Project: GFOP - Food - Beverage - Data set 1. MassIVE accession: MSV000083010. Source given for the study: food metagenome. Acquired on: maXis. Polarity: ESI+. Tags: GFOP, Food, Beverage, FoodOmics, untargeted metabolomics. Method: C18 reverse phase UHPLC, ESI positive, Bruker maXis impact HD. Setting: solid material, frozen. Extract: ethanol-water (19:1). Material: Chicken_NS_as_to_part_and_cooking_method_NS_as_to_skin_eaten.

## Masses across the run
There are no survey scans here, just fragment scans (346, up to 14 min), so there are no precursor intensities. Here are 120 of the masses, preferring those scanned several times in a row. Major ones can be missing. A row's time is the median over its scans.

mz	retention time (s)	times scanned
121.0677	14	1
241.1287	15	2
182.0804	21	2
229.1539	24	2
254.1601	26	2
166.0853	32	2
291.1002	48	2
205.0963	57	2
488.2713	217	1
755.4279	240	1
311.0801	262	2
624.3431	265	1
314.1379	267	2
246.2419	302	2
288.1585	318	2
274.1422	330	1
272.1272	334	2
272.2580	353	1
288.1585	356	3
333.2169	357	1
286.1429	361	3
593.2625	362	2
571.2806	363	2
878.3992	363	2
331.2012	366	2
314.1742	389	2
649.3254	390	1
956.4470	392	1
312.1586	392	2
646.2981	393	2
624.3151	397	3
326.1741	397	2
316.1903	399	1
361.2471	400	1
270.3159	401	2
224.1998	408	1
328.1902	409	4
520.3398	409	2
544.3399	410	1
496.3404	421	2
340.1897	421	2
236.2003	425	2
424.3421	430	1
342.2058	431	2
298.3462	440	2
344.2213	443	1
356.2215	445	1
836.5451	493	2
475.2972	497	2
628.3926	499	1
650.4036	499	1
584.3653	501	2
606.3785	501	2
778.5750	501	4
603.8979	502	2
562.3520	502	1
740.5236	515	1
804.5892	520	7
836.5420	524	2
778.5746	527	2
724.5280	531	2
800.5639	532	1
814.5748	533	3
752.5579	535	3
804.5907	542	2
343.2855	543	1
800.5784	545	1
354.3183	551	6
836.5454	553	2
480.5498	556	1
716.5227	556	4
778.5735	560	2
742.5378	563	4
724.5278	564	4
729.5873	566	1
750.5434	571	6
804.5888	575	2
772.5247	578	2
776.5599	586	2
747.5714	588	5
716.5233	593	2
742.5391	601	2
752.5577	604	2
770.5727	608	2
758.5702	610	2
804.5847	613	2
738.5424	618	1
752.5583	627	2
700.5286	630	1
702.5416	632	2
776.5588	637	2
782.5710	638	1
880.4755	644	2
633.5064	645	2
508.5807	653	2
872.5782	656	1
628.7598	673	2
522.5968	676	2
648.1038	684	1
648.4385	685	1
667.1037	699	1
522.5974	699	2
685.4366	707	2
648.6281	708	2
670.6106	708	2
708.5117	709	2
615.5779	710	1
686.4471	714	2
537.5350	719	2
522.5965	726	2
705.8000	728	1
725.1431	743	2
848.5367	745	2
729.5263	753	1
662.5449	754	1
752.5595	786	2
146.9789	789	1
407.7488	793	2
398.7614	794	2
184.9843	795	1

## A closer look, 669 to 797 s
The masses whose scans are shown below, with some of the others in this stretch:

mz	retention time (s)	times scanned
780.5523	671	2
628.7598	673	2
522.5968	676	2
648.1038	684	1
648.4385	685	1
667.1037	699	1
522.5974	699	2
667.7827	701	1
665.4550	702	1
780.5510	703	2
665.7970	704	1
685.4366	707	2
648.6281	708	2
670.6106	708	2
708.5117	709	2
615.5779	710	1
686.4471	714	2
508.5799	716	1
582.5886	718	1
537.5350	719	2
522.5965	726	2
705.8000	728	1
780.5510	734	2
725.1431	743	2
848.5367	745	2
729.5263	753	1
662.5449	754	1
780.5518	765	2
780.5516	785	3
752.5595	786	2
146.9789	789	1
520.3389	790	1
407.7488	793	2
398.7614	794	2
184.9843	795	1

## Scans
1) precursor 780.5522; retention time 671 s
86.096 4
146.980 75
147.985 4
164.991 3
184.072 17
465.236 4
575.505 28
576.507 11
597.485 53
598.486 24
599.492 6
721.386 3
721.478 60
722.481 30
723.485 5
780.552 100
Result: Tentatively the lipid PC 34:2 (C42H80NO8P, [M+Na]+).
Peak formulas, by exact mass: 86.096: C5H12N+; 146.980: C2H5NaO4P+; 164.991: C2H7NaO5P+; 465.236: C23H39NaO6P+; 575.505: C37H67O4+; 721.478: C39H71NaO8P+; 780.552: C42H80NNaO8P+ (precursor)

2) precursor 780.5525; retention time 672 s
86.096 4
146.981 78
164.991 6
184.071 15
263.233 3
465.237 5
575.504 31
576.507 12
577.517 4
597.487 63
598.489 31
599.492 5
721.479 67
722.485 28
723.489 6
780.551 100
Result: Tentatively the lipid PC 34:2 (C42H80NO8P, [M+Na]+).
Peak formulas, by exact mass: 86.096: C5H12N+; 146.981: C2H5NaO4P+; 164.991: C2H7NaO5P+; 465.237: C23H39NaO6P+; 575.504: C37H67O4+; 721.479: C39H71NaO8P+; 780.551: C42H80NNaO8P+ (precursor)

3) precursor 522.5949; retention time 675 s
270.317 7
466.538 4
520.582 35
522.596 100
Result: Ion formula C36H76N+; adduct and structure open.

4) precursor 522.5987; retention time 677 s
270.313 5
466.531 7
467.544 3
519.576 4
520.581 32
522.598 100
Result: Tentative composition C36H76N+.

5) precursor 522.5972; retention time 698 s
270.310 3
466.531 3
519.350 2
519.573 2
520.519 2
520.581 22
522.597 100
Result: Ion C36H76N+, likely [M+H]+ of C36H75N; structure open.

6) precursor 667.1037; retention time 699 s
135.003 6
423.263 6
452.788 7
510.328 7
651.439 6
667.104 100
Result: Reads as inorganic or metal-containing ion. This scan alone may not settle the call.

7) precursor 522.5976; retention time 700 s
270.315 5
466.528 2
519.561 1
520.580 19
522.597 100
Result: Ion formula C36H76N+; adduct and structure open.

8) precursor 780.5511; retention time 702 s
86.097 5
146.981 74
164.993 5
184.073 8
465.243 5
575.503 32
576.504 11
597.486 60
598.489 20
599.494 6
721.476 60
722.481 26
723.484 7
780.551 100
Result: Tentatively the lipid PC 34:2 (C42H80NO8P, [M+Na]+).
Peak formulas, by exact mass: 86.097: C5H12N+; 146.981: C2H5NaO4P+; 721.476: C39H71NaO8P+; 780.551: C42H80NNaO8P+ (precursor)

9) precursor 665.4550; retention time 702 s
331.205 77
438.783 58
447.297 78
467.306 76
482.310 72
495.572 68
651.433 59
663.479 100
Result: Tentative composition C42H64O4P+. What was isolated is the M+2 isotope of that ion.

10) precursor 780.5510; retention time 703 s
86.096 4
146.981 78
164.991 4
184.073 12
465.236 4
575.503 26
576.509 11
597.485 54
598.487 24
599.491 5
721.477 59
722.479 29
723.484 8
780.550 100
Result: Tentatively the lipid PC 34:2 (C42H80NO8P, [M+Na]+).
Peak formulas, by exact mass: 86.096: C5H12N+; 146.981: C2H5NaO4P+; 164.991: C2H7NaO5P+; 465.236: C23H39NaO6P+; 721.477: C39H71NaO8P+; 780.550: C42H80NNaO8P+ (precursor)

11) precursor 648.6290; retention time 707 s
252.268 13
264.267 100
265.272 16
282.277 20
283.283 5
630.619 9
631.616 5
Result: Lipid: Cer 18:1;O2/24:1 (C42H81NO3, [M+H]+). Double-bond positions are not determined.
Peak formulas, by exact mass: 252.268: C17H34N+; 264.267: C18H34N+; 282.277: C18H36NO+; 630.619: C42H80NO2+

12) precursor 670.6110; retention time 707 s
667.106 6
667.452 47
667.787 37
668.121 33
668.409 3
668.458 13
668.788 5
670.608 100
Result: Comes out with scan 11, and together they fit one molecule, C42H81NO3, as [M+H]+ there and [M+Na]+ here. That would make the ion C42H81NNaO3+.

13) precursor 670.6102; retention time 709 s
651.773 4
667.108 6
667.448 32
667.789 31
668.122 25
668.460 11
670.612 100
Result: Elutes with scan 11, and together they fit one molecule, C42H81NO3, as [M+H]+ there and [M+Na]+ here. The ion is then C42H81NNaO3+.

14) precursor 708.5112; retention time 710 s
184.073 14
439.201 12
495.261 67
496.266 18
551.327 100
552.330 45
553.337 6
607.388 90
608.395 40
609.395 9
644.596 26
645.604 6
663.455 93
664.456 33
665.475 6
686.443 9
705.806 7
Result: Losses from the precursor: C2H7N to 663.455. Ranked ion formulas (unconfirmed): C37H75NO9P+, score 0.10. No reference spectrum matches.

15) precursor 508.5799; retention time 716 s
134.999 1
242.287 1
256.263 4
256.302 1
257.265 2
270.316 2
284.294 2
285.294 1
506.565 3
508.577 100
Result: Tentative composition C35H74N+. This scan alone may not settle the call.

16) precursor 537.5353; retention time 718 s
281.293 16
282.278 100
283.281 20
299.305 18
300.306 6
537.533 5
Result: Tentatively N-[2-(hexadecanoylamino)ethyl]hexadecanamide, CCCCCCCCCCCCCCCC(=O)NCCNC(=O)CCCCCCCCCCCCCCC or a related isomer (C34H68N2O2, [M+H]+). Likely class: Fatty Acyls.
Peak formulas, by exact mass: 281.293: C18H37N2+; 282.278: C18H36NO+; 299.305: C18H39N2O+; 537.533: C34H69N2O2+ (precursor)

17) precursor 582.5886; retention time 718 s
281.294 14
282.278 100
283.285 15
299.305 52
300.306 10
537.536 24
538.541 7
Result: Likely N-[2-(hexadecanoylamino)ethyl]octadecanamide, CCCCCCCCCCCCCCCCCC(=O)NCCNC(=O)CCCCCCCCCCCCCCC or a close isomer (C36H72N2O2, [M+NH4]+).
Peak formulas, by exact mass: 281.294: C18H37N2+; 282.278: C18H36NO+; 299.305: C18H39N2O+; 537.536: C34H69N2O2+

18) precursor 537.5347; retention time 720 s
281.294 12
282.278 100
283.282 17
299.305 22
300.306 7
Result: Tentatively N-[2-(hexadecanoylamino)ethyl]hexadecanamide, CCCCCCCCCCCCCCCC(=O)NCCNC(=O)CCCCCCCCCCCCCCC or a related isomer (C34H68N2O2, [M+H]+). Likely class: Fatty Acyls.
Peak formulas, by exact mass: 281.294: C18H37N2+; 282.278: C18H36NO+; 299.305: C18H39N2O+

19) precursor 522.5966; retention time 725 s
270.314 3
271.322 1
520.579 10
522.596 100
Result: Ion formula C36H76N+; adduct and structure open.

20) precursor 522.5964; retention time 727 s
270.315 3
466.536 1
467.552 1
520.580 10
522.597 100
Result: Ion formula C36H76N+; adduct and structure open.

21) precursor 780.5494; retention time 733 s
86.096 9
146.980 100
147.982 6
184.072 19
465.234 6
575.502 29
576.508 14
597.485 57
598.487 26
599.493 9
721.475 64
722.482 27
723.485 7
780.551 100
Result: Tentatively the lipid PC 34:2 (C42H80NO8P, [M+Na]+).
Peak formulas, by exact mass: 86.096: C5H12N+; 146.980: C2H5NaO4P+; 465.234: C23H39NaO6P+; 721.475: C39H71NaO8P+; 780.551: C42H80NNaO8P+ (precursor)

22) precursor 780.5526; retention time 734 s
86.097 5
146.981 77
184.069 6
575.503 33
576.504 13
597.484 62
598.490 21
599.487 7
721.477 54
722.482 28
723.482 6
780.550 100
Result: Tentatively the lipid PC 34:2 (C42H80NO8P, [M+Na]+).
Peak formulas, by exact mass: 86.097: C5H12N+; 146.981: C2H5NaO4P+; 721.477: C39H71NaO8P+; 780.550: C42H80NNaO8P+ (precursor)

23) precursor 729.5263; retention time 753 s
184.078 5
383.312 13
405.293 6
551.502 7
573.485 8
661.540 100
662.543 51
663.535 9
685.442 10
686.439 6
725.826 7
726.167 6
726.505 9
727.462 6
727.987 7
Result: Ranked ion formulas (unconfirmed): C42H74NaO8+, score 0.15. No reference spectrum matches.

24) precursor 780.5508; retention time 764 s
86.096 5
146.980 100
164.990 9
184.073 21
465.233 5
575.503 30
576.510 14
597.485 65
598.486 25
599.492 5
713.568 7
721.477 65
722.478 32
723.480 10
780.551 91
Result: Tentatively the lipid PC 34:2 (C42H80NO8P, [M+Na]+).
Peak formulas, by exact mass: 86.096: C5H12N+; 146.980: C2H5NaO4P+; 465.233: C23H39NaO6P+; 721.477: C39H71NaO8P+; 780.551: C42H80NNaO8P+ (precursor)

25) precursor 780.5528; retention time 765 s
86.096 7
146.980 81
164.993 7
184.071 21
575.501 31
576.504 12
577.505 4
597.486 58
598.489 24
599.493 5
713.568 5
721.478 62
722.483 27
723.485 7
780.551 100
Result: Tentatively the lipid PC 34:2 (C42H80NO8P, [M+Na]+).
Peak formulas, by exact mass: 86.096: C5H12N+; 146.980: C2H5NaO4P+; 721.478: C39H71NaO8P+; 780.551: C42H80NNaO8P+ (precursor)

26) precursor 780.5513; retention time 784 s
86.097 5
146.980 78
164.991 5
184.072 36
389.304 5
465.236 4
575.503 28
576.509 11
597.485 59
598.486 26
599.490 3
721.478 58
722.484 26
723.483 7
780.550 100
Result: Tentatively the lipid PC 34:2 (C42H80NO8P, [M+Na]+).
Peak formulas, by exact mass: 86.097: C5H12N+; 146.980: C2H5NaO4P+; 164.991: C2H7NaO5P+; 465.236: C23H39NaO6P+; 721.478: C39H71NaO8P+; 780.550: C42H80NNaO8P+ (precursor)

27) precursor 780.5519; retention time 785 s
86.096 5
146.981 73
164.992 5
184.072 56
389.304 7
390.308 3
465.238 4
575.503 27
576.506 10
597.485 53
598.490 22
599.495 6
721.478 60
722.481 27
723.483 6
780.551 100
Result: Tentatively the lipid PC 34:2 (C42H80NO8P, [M+Na]+).
Peak formulas, by exact mass: 86.096: C5H12N+; 146.981: C2H5NaO4P+; 164.992: C2H7NaO5P+; 465.238: C23H39NaO6P+; 721.478: C39H71NaO8P+; 780.551: C42H80NNaO8P+ (precursor)

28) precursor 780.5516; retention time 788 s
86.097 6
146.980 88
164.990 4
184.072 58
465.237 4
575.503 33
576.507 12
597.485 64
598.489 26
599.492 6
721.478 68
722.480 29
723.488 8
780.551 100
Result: Tentatively the lipid PC 34:2 (C42H80NO8P, [M+Na]+).
Peak formulas, by exact mass: 86.097: C5H12N+; 146.980: C2H5NaO4P+; 164.990: C2H7NaO5P+; 465.237: C23H39NaO6P+; 721.478: C39H71NaO8P+; 723.488: C39H73NaO8P+; 780.551: C42H80NNaO8P+ (precursor)

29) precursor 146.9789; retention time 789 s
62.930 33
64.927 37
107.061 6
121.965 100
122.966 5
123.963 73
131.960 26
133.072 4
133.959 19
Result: Reads as inorganic or metal-containing ion.

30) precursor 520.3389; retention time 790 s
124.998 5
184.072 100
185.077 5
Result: Likely the lipid LPC 18:2 (C26H50NO7P, [M+H]+).
Peak formulas, by exact mass: 124.998: C2H6O4P+

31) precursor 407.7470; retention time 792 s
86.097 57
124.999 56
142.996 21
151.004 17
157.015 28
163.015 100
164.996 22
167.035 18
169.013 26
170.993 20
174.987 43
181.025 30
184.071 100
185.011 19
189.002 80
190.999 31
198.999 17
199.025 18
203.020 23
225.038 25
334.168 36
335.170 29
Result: By mass alone: 142.996 C5H3O5+, 86.097 C5H12N+. Formula: undetermined. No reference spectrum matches.

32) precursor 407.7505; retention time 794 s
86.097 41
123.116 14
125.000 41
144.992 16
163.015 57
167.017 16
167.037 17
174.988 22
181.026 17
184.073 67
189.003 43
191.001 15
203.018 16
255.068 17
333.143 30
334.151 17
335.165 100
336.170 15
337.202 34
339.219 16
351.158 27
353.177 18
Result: By mass alone: 86.097 C5H12N+. Formula: undetermined. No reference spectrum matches.

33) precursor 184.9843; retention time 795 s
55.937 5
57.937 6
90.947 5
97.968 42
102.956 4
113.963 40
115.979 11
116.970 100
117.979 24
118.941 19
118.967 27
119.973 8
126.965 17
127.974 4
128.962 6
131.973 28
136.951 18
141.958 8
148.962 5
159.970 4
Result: Reads as inorganic or metal-containing ion. This scan alone may not settle the call.

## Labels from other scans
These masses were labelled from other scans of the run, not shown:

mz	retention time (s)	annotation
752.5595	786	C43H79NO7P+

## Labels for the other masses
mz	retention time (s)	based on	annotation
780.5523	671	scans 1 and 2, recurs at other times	tentatively PC 34:2, C42H80NO8P [M+Na]+ (perhaps background, or a peak's tail)
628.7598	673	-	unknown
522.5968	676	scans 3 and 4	probably C36H76N+
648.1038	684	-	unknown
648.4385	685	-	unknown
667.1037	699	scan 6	probably an inorganic or metal-containing ion
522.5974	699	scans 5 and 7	probably C36H75N [M+H]+
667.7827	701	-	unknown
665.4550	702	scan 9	perhaps an isotope peak of C42H64O4P+
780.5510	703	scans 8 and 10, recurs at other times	tentatively PC 34:2, C42H80NO8P [M+Na]+ (perhaps background, or a peak's tail)
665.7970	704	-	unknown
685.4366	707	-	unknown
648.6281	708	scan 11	Cer 18:1;O2/24:1, C42H81NO3 [M+H]+
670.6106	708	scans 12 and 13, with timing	probably [M+Na]+ of the molecule that gives 648.6281 (Cer 18:1;O2/24:1)
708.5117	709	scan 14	unknown
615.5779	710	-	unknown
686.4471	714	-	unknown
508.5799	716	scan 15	tentatively C35H74N+
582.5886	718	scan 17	likely N-[2-(hexadecanoylamino)ethyl]octadecanamide or an isomer, C36H72N2O2 [M+NH4]+, usually a lab contaminant
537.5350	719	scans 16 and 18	tentatively N-[2-(hexadecanoylamino)ethyl]hexadecanamide or an isomer, C34H68N2O2 [M+H]+, usually a lab contaminant
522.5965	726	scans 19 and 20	probably C36H76N+
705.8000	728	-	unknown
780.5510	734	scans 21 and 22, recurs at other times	tentatively PC 34:2, C42H80NO8P [M+Na]+ (perhaps background, or a peak's tail)
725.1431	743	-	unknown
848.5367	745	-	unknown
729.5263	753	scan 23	unknown
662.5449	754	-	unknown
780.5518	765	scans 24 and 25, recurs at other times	tentatively PC 34:2, C42H80NO8P [M+Na]+ (perhaps background, or a peak's tail)
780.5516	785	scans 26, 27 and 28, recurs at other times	tentatively PC 34:2, C42H80NO8P [M+Na]+ (perhaps background, or a peak's tail)
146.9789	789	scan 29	probably an inorganic or metal-containing ion
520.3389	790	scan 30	likely LPC 18:2, C26H50NO7P [M+H]+
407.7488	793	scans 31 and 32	unknown
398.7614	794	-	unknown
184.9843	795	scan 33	probably an inorganic or metal-containing ion

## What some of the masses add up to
- At 708 s, 2 masses probably come from one molecule, Cer 18:1;O2/24:1 (C42H81NO3): 648.6281 [M+H]+ and 670.6106 [M+Na]+.